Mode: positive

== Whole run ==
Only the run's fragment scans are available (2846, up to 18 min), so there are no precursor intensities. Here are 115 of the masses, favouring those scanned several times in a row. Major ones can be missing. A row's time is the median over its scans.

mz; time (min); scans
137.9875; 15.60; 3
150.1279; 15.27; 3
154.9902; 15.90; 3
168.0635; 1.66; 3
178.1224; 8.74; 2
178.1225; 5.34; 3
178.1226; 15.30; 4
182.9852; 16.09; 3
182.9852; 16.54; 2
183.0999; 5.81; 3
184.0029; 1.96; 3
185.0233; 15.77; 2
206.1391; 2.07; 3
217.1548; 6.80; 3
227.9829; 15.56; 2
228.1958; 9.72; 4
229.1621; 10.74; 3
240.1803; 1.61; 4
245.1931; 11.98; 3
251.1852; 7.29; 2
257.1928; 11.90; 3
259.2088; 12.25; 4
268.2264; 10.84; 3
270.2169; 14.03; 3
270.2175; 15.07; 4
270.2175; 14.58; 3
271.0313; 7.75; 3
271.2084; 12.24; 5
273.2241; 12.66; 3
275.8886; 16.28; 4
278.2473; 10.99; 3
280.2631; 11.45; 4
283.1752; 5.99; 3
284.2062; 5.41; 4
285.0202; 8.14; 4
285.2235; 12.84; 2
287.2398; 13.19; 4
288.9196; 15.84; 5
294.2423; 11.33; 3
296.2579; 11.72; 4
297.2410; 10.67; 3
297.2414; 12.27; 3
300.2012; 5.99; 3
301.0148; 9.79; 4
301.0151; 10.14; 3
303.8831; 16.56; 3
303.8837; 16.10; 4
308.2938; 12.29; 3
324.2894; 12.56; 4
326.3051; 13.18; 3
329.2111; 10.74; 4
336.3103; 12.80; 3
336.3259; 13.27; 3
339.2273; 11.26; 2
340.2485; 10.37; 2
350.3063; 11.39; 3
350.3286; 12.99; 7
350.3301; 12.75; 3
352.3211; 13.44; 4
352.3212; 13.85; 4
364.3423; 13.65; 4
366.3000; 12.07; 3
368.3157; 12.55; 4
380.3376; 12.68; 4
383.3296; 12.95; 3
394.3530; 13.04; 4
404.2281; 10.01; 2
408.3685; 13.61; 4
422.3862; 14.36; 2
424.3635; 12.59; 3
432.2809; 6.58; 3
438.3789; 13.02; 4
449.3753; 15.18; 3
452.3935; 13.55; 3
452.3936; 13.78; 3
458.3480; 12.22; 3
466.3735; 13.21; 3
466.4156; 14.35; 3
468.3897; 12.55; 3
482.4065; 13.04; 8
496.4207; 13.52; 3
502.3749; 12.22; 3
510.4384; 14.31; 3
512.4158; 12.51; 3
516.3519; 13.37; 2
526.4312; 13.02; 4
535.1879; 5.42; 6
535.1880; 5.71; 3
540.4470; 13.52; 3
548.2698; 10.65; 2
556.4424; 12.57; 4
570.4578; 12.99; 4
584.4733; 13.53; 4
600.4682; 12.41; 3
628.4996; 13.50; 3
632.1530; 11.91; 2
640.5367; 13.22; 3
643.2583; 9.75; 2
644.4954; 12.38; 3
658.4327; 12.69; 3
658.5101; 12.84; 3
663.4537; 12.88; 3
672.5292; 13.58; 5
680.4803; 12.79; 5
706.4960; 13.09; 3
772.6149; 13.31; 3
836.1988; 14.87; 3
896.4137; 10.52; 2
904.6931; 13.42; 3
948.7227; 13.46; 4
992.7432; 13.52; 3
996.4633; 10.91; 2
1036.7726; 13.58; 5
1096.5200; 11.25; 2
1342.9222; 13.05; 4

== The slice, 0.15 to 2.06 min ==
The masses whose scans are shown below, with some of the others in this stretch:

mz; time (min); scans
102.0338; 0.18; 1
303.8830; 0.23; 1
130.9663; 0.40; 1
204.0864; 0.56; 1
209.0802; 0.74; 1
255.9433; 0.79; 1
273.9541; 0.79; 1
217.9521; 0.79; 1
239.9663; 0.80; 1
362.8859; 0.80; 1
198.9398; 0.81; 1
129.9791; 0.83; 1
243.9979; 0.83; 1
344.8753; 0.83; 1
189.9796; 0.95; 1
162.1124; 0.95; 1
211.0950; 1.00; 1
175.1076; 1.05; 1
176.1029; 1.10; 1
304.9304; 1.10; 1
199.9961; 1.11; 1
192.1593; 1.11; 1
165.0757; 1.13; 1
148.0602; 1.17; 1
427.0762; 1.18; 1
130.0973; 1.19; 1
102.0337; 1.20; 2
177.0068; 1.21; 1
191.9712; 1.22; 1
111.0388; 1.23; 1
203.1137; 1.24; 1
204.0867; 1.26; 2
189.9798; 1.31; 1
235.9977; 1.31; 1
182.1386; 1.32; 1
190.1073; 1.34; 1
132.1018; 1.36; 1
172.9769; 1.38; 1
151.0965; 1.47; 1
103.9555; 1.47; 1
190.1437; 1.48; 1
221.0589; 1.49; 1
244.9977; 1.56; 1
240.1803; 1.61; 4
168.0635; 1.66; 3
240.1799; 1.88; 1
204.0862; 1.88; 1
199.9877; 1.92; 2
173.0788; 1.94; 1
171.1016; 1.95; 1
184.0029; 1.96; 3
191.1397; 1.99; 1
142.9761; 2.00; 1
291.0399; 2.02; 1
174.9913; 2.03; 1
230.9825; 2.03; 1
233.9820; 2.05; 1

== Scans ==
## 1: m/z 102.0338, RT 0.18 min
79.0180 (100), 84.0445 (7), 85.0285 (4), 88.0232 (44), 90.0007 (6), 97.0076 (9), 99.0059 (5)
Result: Formula: undetermined. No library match.

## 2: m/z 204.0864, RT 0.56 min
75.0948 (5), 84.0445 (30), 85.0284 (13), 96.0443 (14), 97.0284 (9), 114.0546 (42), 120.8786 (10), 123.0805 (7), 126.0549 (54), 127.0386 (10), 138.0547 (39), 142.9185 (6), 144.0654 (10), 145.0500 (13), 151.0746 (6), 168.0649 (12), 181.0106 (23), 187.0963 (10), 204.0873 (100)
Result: Tentatively N-acetylglucosamine, CC(=O)NC1C(O)OC(CO)C(O)C1O or a related isomer (C8H15NO6, [M+H-H2O]+). Estimated probability 0.63.
Annotated peaks:
84.0445 C4H6NO+ (C4H8O4 lost)
85.0284 C4H5O2+ (C4H9NO3 lost)
96.0443 C5H6NO+ (C3H8O4 lost)
97.0284 C5H5O2+ (C3H9NO3 lost)
114.0546 C5H8NO2+ (C3H6O3 lost)
126.0549 C6H8NO2+ (C2H6O3 lost)
127.0386 C6H7O3+ (C2H7NO2 lost)
138.0547 C7H8NO2+
144.0654 C6H10NO3+ (C2H4O2 lost)
145.0500 C6H9O4+ (C2H5NO lost)
168.0649 C8H10NO3+ (2 H2O lost)
204.0873 C8H14NO5+ precursor

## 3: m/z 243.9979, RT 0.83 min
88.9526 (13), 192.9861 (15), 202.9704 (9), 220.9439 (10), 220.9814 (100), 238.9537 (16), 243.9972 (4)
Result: Reads as inorganic or metal-containing ion. Estimated probability 0.80.

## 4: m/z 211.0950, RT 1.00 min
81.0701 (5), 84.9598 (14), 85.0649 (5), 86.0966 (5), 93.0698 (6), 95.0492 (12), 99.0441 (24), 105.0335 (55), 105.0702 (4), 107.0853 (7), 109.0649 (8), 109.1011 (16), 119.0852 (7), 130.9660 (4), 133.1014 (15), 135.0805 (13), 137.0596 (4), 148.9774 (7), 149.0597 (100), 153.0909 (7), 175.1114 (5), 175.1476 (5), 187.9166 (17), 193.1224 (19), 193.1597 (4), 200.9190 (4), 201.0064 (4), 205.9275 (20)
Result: Tentatively 2-(2-Hydroxyethoxy)ethyl benzoate, O=C(OCCOCCO)c1ccccc1 or a related isomer (C11H14O4, [M+H]+). Estimated probability 0.51. Class: Benzene and substituted derivatives.
Ranked candidates for C11H14O4 [M+H]+:
2-(2-Hydroxyethoxy)ethyl benzoate, O=C(OCCOCCO)c1ccccc1 45%
something else 55%
Annotated peaks:
81.0701 C6H9+ (C5H6O4 lost)
85.0649 C5H9O+ (C6H6O3 lost)
93.0698 C7H9+ (C4H6O4 lost)
95.0492 C6H7O+ (C5H8O3 lost)
99.0441 C5H7O2+ (C6H8O2 lost)
105.0335 C7H5O+ (C4H10O3 lost)
105.0702 C8H9+ (C3H6O4 lost)
107.0853 C8H11+ (C3H4O4 lost)
109.0649 C7H9O+ (C4H6O3 lost)
109.1011 C8H13+ (C3H2O4 lost)
119.0852 C9H11+ (C2H4O4 lost)
133.1014 C10H13+ (CH2O4 lost)
135.0805 C9H11O+ (C2H4O3 lost)
137.0596 C8H9O2+ (C3H6O2 lost)
149.0597 C9H9O2+ (C2H6O2 lost)
153.0909 C9H13O2+ (C2H2O2 lost)

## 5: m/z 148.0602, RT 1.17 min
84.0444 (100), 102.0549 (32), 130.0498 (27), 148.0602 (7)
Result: [M+H]+ of C5H9NO4: glutamic acid, NC(CCC(=O)O)C(=O)O. Estimated probability 0.94. Class: Carboxylic acids and derivatives.
Ranked candidates for C5H9NO4 [M+H]+:
glutamic acid, NC(CCC(=O)O)C(=O)O 94%
something else 6%
Annotated peaks:
84.0444 C4H6NO+ (CH2O2 + H2O lost)
102.0549 C4H8NO2+ (CH2O2 lost)
130.0498 C5H8NO3+ (H2O lost)
148.0602 C5H10NO4+ precursor

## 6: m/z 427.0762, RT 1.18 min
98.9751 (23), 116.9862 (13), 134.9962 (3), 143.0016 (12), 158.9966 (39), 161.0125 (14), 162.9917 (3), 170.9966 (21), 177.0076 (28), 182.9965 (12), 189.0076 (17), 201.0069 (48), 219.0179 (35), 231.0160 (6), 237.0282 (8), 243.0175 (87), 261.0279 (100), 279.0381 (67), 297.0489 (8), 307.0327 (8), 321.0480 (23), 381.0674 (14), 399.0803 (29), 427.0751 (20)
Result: Reads as metal adduct ion. Estimated probability 0.58.

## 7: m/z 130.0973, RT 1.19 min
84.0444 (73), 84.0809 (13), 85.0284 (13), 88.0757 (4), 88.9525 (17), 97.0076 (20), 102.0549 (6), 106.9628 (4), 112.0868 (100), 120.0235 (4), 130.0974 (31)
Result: Ion formula C5H12N3O+; adduct and structure open. Estimated probability 1.00.
Ranked candidates for C5H11N3O [M+H]+:
2-hydroxypyrrolidine-1-carboximidamide, N=C(N)N1CCCC1O 6%
4-guanidinobutanal, N=C(N)NCCCC=O 5%
something else 89%
Annotated peaks:
84.0444 C4H6NO+ (CH6N2 lost)
112.0868 C5H10N3+ (H2O lost)
130.0974 C5H12N3O+ precursor

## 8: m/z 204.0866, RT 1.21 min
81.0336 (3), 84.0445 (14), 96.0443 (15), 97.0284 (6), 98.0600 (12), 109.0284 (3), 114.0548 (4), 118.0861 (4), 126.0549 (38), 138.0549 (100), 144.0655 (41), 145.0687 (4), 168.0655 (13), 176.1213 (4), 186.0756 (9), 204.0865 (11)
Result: Putatively N-acetylglucosamine (C8H15NO6, [M+H-H2O]+): CC(=O)NC1C(O)OC(CO)C(O)C1O The spectrum does not separate it from N-Acetyl-D-Mannosamine (CC(=O)NC(C=O)C(O)C(O)C(O)CO).
Annotated peaks:
81.0336 C5H5O+ (C3H9NO4 lost)
84.0445 C4H6NO+ (C4H8O4 lost)
96.0443 C5H6NO+ (C3H8O4 lost)
97.0284 C5H5O2+ (C3H9NO3 lost)
98.0600 C5H8NO+ (C3H6O4 lost)
109.0284 C6H5O2+
126.0549 C6H8NO2+ (C2H6O3 lost)
138.0549 C7H8NO2+
144.0655 C6H10NO3+ (C2H4O2 lost)
168.0655 C8H10NO3+ (2 H2O lost)
186.0756 C8H12NO4+ (H2O lost)
204.0865 C8H14NO5+ precursor

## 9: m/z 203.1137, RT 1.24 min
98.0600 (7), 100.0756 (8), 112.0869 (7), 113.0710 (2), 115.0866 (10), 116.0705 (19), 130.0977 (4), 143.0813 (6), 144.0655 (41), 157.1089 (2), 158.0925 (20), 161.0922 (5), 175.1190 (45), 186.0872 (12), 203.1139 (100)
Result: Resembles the [M+H]+ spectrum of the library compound (CCC(=O)NC(CCCN=C(N)N)C(=O)O, m/z 231.1452); the precursor differs by -C2H4. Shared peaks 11, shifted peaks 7. Ion C7H15N4O3+, neutral C7H14N4O3. The formula is firmer than the structure.
Annotated peaks:
98.0600 C5H8NO+ (C2H7N3O2 lost)
100.0756 C5H10NO+ (C2H5N3O2 lost)
112.0869 C5H10N3+ (C2H5NO3 lost)
113.0710 C5H9N2O+ (C2H6N2O2 lost)
115.0866 C5H11N2O+ (C2H4N2O2 lost)
116.0705 C5H10NO2+ (C2H5N3O lost)
130.0977 C5H12N3O+ (C2H3NO2 lost)
143.0813 C6H11N2O2+ (CH4N2O lost)
144.0655 C6H10NO3+ (CH5N3 lost)
157.1089 C6H13N4O+ (CH2O2 lost)
158.0925 C6H12N3O2+ (CH3NO lost)
161.0922 C6H13N2O3+ (CH2N2 lost)
175.1190 C6H15N4O2+ (CO lost)
186.0872 C7H12N3O3+ (NH3 lost)
203.1139 C7H15N4O3+ precursor

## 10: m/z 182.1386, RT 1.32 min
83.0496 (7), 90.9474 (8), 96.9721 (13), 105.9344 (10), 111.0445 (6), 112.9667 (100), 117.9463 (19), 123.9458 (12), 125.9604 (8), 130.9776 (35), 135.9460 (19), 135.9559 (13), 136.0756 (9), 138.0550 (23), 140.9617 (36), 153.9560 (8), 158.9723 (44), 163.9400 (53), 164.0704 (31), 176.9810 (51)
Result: Formula: undetermined. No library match.

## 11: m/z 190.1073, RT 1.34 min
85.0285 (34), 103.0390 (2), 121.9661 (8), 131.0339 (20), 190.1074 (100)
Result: Ion formula C8H16NO4+; adduct and structure open. Estimated probability 1.00.
Annotated peaks:
85.0285 C4H5O2+ (C4H11NO2 lost)
103.0390 C4H7O3+ (C4H9NO lost)
131.0339 C5H7O4+ (C3H9N lost)
190.1074 C8H16NO4+ precursor

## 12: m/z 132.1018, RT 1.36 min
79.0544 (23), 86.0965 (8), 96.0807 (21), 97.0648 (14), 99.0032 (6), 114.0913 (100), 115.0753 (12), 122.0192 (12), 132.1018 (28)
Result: Likely formula C6H13NO2 ([M+H]+, ion C6H14NO2+). Estimated probability 1.00.
Ranked candidates for C6H13NO2 [M+H]+:
Aminocaproic acid, NCCCCCC(=O)O 23%
NCCCCC(O)C=O (in silico) 4%
something else 73%
Annotated peaks:
79.0544 C6H7+ (2 H2O + NH3 lost)
86.0965 C5H12N+ (CH2O2 lost)
96.0807 C6H10N+ (2 H2O lost)
97.0648 C6H9O+ (H2O + NH3 lost)
114.0913 C6H12NO+ (H2O lost)
115.0753 C6H11O2+ (NH3 lost)
132.1018 C6H14NO2+ precursor

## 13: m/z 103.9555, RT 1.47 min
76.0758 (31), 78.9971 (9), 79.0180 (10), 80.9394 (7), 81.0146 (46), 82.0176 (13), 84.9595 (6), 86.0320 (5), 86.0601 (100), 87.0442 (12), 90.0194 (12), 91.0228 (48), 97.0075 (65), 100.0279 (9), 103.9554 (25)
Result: Formula: undetermined. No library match.

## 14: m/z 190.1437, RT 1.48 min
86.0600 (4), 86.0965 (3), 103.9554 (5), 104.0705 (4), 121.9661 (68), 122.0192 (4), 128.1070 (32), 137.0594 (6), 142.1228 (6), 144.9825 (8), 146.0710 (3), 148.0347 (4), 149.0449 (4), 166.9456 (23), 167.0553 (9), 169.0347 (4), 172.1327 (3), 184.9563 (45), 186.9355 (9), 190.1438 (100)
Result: Likely formula C9H19NO3 ([M+H]+, ion C9H20NO3+).

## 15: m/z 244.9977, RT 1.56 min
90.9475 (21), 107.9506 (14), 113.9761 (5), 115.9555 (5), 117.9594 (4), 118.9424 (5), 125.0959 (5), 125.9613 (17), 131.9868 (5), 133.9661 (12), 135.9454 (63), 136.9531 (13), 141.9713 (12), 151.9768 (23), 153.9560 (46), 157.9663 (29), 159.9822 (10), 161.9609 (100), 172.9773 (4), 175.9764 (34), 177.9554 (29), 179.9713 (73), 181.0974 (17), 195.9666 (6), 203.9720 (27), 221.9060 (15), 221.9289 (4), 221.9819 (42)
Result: Reads as inorganic or metal-containing ion. Estimated probability 0.80.

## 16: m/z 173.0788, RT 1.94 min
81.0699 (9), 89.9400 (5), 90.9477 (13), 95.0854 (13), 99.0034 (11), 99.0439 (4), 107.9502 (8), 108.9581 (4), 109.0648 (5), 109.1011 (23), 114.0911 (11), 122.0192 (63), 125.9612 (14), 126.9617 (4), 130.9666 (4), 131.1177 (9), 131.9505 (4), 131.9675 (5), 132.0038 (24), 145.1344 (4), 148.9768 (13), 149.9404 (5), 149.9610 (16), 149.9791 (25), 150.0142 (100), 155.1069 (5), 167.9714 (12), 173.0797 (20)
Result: Tentative composition C6H14NaO4+. The call may need more than this one scan. Some main peaks are unassigned, so the spectrum may be mixed.

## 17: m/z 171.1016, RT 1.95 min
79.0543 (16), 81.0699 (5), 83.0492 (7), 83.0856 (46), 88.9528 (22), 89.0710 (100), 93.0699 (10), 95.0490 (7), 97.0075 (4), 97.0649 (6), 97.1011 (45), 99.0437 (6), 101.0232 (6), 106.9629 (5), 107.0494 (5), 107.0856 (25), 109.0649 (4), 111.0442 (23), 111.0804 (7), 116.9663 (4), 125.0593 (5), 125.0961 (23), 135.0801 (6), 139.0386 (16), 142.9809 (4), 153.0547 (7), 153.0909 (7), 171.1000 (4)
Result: Likely formula C9H14O3 ([M+H]+, ion C9H15O3+). Estimated probability 0.81.
Annotated peaks:
79.0543 C6H7+ (C3H8O3 lost)
81.0699 C6H9+ (C3H6O3 lost)
83.0492 C5H7O+ (C4H8O2 lost)
83.0856 C6H11+ (C3H4O3 lost)
93.0699 C7H9+ (C2H6O3 lost)
95.0490 C6H7O+ (C3H8O2 lost)
97.0649 C6H9O+ (C3H6O2 lost)
97.1011 C7H13+ (C2H2O3 lost)
99.0437 C5H7O2+ (C4H8O lost)
101.0232 C4H5O3+ (C5H10 lost)
107.0494 C7H7O+
107.0856 C8H11+ (CH2O2 + H2O lost)
111.0442 C6H7O2+ (C3H8O lost)
111.0804 C7H11O+ (C2H4O2 lost)
125.0593 C7H9O2+ (C2H6O lost)
125.0961 C8H13O+ (CH2O2 lost)
135.0801 C9H11O+ (2 H2O lost)
153.0909 C9H13O2+ (H2O lost)
171.1000 C9H15O3+ precursor

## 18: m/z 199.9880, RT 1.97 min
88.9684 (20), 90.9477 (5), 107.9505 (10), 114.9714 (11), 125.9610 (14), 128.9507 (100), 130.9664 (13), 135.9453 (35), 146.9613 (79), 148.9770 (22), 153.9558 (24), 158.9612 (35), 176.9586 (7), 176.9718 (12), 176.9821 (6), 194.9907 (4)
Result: Reads as inorganic or metal-containing ion. Estimated probability 0.80.

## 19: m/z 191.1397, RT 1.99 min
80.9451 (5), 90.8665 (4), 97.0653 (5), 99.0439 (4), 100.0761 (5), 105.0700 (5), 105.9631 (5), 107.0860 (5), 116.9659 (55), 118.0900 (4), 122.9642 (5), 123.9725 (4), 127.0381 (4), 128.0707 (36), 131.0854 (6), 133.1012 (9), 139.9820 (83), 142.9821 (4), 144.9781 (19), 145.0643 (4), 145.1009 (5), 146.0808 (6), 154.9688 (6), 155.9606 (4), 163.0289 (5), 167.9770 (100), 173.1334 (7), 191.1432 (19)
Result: Small ions: 146.0808 C6H12NO3+, 133.1012 C10H13+, 131.0854 C10H11+. Formula: undetermined. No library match.

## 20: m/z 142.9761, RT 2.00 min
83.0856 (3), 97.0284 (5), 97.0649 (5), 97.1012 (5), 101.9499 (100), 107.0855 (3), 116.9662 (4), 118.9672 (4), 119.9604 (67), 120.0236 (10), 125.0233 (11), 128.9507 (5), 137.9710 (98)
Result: Reads as inorganic or metal-containing ion. Estimated probability 0.80.

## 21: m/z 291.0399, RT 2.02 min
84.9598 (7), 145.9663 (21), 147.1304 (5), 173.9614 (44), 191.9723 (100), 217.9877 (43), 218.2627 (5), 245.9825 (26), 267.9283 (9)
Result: Reads as inorganic or metal-containing ion. Estimated probability 0.80.

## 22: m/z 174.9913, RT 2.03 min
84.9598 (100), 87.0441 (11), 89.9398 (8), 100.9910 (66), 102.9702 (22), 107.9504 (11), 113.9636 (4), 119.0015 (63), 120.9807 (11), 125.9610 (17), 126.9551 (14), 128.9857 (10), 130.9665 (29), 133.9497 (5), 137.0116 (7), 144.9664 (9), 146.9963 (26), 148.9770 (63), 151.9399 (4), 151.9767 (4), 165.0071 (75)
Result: Reads as inorganic or metal-containing ion. Estimated probability 0.80.

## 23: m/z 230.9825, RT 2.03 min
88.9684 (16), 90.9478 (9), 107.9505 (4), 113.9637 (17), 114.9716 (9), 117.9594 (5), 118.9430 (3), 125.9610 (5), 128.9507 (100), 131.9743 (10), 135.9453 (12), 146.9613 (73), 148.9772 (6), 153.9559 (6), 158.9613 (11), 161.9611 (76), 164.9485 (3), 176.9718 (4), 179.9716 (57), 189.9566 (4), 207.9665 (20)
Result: Reads as inorganic or metal-containing ion. Estimated probability 0.80.

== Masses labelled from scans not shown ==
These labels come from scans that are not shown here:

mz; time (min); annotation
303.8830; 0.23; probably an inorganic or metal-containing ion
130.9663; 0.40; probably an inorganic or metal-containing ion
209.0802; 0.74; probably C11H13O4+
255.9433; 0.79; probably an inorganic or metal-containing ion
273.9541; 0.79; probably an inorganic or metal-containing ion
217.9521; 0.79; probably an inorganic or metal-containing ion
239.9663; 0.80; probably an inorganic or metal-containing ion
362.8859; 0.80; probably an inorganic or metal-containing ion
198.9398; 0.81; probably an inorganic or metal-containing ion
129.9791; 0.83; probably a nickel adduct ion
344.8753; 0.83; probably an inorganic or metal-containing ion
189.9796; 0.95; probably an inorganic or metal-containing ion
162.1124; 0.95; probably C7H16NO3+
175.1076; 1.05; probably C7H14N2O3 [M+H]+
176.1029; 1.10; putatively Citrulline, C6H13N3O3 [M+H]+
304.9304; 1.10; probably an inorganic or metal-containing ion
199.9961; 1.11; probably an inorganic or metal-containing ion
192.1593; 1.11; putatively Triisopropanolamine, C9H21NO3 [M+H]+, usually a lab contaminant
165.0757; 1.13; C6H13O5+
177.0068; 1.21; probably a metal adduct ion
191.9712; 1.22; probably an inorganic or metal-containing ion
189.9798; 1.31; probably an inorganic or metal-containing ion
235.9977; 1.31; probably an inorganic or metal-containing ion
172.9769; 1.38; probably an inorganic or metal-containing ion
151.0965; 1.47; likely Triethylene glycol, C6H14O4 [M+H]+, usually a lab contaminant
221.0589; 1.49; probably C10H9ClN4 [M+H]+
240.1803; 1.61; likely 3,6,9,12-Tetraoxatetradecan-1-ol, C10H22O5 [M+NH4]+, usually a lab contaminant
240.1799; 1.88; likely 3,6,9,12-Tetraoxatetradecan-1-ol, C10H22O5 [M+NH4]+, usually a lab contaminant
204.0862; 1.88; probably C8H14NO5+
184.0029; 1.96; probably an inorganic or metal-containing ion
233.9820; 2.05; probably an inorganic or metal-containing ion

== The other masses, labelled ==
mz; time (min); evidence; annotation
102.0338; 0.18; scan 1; no label
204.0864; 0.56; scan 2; tentatively N-acetylglucosamine or an isomer, C8H15NO6 [M+H-H2O]+
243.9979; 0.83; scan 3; probably an inorganic or metal-containing ion
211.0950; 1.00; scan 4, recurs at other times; tentatively 2-(2-Hydroxyethoxy)ethyl benzoate or an isomer, C11H14O4 [M+H]+, usually a lab contaminant (perhaps background, or a peak's tail)
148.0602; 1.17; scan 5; glutamic acid, C5H9NO4 [M+H]+
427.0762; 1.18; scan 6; probably a metal adduct ion
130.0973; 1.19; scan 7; C5H12N3O+
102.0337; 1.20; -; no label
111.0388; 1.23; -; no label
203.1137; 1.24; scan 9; probably C7H14N4O3 [M+H]+
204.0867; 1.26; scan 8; putatively N-acetylglucosamine or an isomer, C8H15NO6 [M+H-H2O]+
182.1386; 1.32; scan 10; no label
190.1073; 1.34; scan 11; C8H16NO4+
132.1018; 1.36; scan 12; probably C6H13NO2 [M+H]+
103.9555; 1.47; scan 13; no label
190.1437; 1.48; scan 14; probably C9H19NO3 [M+H]+
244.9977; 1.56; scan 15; probably an inorganic or metal-containing ion
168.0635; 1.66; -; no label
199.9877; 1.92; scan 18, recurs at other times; probably an inorganic or metal-containing ion (perhaps background, or a peak's tail)
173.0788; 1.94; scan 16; tentatively C6H14NaO4+ (the spectrum may be mixed)
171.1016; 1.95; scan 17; probably C9H14O3 [M+H]+
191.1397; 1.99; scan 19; no label
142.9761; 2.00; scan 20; probably an inorganic or metal-containing ion
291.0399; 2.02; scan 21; probably an inorganic or metal-containing ion
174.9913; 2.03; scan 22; probably an inorganic or metal-containing ion
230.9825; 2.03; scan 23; probably an inorganic or metal-containing ion